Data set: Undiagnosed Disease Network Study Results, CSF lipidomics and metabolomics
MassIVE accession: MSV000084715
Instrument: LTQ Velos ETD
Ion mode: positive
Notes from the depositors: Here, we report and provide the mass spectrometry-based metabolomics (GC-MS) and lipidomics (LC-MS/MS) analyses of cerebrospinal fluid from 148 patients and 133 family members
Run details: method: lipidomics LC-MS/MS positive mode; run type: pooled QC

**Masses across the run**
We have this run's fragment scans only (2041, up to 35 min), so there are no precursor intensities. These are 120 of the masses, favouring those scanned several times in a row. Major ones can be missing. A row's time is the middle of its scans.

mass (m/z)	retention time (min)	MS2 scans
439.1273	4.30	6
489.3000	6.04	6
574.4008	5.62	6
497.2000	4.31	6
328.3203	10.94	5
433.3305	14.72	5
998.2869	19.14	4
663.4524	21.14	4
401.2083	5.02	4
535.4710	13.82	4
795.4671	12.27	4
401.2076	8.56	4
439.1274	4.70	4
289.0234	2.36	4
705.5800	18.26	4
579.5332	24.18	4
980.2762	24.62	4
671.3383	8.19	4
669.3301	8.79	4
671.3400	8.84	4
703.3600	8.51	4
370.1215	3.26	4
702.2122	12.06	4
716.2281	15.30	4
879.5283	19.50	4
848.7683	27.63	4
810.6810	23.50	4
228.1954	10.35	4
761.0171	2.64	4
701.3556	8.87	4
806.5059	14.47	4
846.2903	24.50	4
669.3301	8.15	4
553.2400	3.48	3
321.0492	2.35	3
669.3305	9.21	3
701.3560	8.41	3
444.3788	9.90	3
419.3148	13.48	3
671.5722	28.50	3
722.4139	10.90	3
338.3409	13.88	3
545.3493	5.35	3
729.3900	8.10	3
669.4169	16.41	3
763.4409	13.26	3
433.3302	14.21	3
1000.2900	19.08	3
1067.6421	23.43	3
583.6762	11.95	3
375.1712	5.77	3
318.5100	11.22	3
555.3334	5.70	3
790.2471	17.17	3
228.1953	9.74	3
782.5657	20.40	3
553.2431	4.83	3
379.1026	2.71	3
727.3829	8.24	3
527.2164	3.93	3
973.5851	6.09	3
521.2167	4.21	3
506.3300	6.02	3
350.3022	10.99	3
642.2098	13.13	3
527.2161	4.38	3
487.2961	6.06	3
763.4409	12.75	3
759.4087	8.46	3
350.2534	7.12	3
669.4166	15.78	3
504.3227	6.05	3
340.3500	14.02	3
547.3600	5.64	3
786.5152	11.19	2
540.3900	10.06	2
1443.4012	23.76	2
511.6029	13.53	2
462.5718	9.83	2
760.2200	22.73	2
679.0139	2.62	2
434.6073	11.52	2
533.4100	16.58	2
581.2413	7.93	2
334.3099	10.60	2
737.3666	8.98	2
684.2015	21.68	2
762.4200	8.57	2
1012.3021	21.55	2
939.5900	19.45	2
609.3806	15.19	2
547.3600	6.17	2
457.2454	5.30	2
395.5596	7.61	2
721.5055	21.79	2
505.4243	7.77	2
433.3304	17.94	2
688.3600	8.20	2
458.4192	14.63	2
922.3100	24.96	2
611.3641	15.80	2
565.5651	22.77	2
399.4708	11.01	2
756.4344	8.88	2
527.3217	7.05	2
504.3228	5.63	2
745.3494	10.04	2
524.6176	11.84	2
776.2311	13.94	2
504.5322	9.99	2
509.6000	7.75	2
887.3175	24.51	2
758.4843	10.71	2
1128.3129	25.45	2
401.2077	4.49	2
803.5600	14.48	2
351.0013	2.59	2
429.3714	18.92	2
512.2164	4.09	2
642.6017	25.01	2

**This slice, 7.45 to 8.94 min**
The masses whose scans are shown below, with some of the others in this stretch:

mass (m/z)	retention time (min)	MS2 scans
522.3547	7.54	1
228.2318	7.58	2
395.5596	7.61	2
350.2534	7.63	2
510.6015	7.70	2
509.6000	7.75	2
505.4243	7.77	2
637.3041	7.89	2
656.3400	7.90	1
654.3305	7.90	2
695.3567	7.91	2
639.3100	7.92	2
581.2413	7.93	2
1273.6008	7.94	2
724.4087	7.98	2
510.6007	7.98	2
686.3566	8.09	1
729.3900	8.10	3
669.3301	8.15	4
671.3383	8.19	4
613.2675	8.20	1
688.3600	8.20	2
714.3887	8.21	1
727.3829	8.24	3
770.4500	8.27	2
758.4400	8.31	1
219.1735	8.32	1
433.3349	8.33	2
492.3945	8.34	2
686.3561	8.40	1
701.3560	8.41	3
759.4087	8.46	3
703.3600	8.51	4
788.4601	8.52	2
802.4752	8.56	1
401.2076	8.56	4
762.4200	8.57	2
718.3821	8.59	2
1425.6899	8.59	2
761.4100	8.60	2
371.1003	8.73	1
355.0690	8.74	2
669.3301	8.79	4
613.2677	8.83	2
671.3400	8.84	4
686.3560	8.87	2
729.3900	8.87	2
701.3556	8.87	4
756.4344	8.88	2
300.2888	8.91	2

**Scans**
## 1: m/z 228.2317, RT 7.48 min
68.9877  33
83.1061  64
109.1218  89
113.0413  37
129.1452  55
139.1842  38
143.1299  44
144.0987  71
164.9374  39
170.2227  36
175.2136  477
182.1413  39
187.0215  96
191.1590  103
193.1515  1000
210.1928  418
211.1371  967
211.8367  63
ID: Ion formula probably C14H30NO+. This scan alone may not settle the call. Much of the strong signal is not assigned to this ion.

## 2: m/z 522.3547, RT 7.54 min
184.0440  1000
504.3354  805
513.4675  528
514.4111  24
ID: Ion formula probably C26H53NO7P+. This scan alone may not settle the call. Much of the strong signal is not assigned to this ion.

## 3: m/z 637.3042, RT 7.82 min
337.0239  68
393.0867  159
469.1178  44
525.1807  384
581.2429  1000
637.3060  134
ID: Neutral losses: C4H8 to 581.2429. Ion formula probably C33H51O8P2+. This ion alone may not settle the call.

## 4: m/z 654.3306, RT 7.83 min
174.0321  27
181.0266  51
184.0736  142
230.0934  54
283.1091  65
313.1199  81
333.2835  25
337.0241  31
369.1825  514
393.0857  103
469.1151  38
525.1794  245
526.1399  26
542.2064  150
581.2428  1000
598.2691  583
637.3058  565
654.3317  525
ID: Neutral losses: NH3 to 637.3058, C4H8 to 598.2691. Ion formula probably C33H54NO8P2+. This scan alone may not settle the call.

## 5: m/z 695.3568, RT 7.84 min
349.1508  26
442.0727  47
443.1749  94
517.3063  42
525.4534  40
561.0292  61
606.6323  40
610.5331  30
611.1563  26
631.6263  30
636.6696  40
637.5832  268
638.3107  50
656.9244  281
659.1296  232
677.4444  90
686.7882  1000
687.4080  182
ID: Ion formula probably C35H57N2O8P2+. This ion alone may not settle the call. Much of the strong signal is not assigned to this ion.

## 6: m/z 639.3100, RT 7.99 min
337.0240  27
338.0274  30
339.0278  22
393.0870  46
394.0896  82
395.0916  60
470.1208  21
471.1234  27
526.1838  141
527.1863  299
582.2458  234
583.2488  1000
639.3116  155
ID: Neutral losses: C4H8 to 583.2488.

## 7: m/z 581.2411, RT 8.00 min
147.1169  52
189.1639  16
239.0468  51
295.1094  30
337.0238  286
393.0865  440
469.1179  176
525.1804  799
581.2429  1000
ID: Neutral losses: C4H8 to 525.1804. By mass alone: 147.1169 C11H15+. Formula candidates: C29H43O8P2+ 0.31.

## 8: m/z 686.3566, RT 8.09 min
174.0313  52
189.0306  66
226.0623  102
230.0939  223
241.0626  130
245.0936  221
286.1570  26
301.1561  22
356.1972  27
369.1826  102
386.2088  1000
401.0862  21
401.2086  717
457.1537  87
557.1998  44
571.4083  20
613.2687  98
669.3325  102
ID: Neutral losses: NH3 to 669.3325. Formula candidates: C34H58NO9P2+ 0.17.

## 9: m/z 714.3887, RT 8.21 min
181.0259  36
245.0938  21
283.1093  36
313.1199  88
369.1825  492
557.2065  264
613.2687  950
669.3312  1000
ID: Neutral losses: C2H7N to 669.3312. Formula candidates: C36H62NO9P2+ 0.12.

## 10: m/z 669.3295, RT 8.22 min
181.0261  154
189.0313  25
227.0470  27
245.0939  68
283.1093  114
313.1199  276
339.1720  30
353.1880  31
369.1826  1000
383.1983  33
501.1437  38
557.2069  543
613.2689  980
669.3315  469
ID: Neutral losses: C4H8 to 613.2689. Formula candidates: C34H55O9P2+ 0.28.

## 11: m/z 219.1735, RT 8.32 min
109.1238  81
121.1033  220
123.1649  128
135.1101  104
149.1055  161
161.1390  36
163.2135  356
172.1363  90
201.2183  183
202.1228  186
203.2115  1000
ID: Ion formula probably C15H23O+. This scan alone may not settle the call. Much of the strong signal is not assigned to this ion.

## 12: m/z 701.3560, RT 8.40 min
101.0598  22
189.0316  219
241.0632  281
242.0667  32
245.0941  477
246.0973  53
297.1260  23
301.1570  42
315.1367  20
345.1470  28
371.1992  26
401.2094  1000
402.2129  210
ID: Assigned product ions: 401.2094 C20H34O6P+, 245.0941 C11H18O4P+. Ion formula probably C35H59O10P2+.

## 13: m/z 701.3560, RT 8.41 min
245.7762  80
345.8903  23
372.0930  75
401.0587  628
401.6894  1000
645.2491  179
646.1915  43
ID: Ion formula probably C35H59O10P2+. This scan alone may not settle the call. Much of the strong signal is not assigned to this ion.

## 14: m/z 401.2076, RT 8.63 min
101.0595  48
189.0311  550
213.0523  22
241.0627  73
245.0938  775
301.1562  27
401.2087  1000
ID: Formula candidates: C20H34O6P+ 0.58; C25H30NaO3+ 0.10. Assuming C20H34O6P+: assigned product ions: 245.0938 C11H18O4P+, 241.0627 C11H14O4P+, 189.0311 C7H10O4P+, 101.0595 C5H9O2+.

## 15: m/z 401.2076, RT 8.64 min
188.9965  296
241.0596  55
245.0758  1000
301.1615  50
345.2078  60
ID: Ion formula probably C22H34KO4+. This ion alone may not settle the call. Much of the strong signal is not assigned to this ion.

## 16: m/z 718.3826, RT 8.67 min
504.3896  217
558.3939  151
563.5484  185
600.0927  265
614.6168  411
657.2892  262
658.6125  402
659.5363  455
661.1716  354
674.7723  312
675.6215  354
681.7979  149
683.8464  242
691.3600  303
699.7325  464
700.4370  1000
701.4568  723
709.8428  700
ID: Ion formula probably C35H62NO10P2+. This ion alone may not settle the call. Much of the strong signal is not assigned to this ion.

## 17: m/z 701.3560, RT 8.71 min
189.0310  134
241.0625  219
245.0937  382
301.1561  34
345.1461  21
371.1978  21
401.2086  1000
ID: Ion formula probably C35H59O10P2+.

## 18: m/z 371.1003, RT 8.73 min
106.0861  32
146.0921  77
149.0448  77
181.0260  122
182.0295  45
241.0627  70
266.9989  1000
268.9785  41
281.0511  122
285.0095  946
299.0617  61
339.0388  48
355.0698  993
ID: By mass alone: 149.0448 C5H9O5+, 146.0921 C5H12N3O2+.

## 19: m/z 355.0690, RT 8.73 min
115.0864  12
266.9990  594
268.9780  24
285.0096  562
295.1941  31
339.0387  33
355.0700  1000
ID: Likely siloxane background ion.

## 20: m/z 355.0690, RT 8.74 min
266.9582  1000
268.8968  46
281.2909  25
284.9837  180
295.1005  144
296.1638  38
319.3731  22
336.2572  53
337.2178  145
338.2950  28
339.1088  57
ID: Likely siloxane background ion. This scan alone may not settle the call.

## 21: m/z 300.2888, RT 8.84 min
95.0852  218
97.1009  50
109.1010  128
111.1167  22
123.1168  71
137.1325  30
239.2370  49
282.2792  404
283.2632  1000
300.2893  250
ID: Neutral losses: NH3 to 283.2632, H2O to 282.2792. [M+H]+ of C18H37NO2; probably Palmitoylethanolamide, CCCCCCCCCCCCCCCC(=O)NCCO or a near isomer.

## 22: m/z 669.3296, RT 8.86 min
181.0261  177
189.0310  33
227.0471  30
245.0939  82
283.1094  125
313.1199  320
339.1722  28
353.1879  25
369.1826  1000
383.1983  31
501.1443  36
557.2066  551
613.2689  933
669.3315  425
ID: Neutral losses: C4H8 to 613.2689. Formula candidates: C34H55O9P2+ 0.25.

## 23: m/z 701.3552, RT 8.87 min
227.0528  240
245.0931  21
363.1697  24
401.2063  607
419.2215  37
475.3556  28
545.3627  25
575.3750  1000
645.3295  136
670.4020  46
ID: Ion formula probably C35H59O10P2+. This scan alone may not settle the call.

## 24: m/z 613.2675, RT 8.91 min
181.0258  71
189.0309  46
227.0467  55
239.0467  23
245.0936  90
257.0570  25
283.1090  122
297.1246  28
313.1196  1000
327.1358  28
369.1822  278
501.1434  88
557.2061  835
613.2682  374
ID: Neutral losses: C4H8 to 557.2061. Formula candidates: C30H47O9P2+ 0.41; C35H43NaO6P+ 0.09.

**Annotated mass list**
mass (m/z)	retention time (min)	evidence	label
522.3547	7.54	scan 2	tentatively C26H53NO7P+ (the spectrum may be mixed)
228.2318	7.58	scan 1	tentatively C14H30NO+ (the spectrum may be mixed)
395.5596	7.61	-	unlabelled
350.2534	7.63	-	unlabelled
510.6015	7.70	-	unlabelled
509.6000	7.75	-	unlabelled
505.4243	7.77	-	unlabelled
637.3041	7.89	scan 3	tentatively C33H51O8P2+
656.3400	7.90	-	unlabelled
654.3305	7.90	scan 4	tentatively C33H54NO8P2+
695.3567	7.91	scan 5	tentatively C35H57N2O8P2+ (the spectrum may be mixed)
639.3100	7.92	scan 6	unlabelled
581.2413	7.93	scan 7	unlabelled
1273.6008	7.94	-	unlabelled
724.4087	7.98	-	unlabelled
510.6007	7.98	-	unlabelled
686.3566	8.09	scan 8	unlabelled
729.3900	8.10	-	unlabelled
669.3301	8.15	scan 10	unlabelled
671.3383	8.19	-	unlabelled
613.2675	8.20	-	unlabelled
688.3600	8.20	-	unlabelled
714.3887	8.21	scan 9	unlabelled
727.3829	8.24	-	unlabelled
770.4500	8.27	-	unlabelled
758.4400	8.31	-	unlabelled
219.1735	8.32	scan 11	tentatively C15H23O+ (the spectrum may be mixed)
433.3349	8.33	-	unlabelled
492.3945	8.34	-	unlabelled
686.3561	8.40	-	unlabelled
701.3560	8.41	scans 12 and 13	tentatively C35H59O10P2+
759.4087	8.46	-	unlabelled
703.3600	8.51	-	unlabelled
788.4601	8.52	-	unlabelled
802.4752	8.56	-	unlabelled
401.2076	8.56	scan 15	tentatively C22H34KO4+ (the spectrum may be mixed)
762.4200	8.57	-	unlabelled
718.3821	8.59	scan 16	tentatively C35H62NO10P2+ (the spectrum may be mixed)
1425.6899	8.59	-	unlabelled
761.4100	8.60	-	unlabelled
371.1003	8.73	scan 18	unlabelled
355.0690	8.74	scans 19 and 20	probably a siloxane background ion
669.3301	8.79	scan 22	unlabelled
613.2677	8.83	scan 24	unlabelled
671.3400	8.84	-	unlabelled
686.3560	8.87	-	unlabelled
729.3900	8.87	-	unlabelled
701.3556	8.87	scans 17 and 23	tentatively C35H59O10P2+
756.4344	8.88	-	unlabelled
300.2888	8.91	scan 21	likely Palmitoylethanolamide or an isomer, C18H37NO2 [M+H]+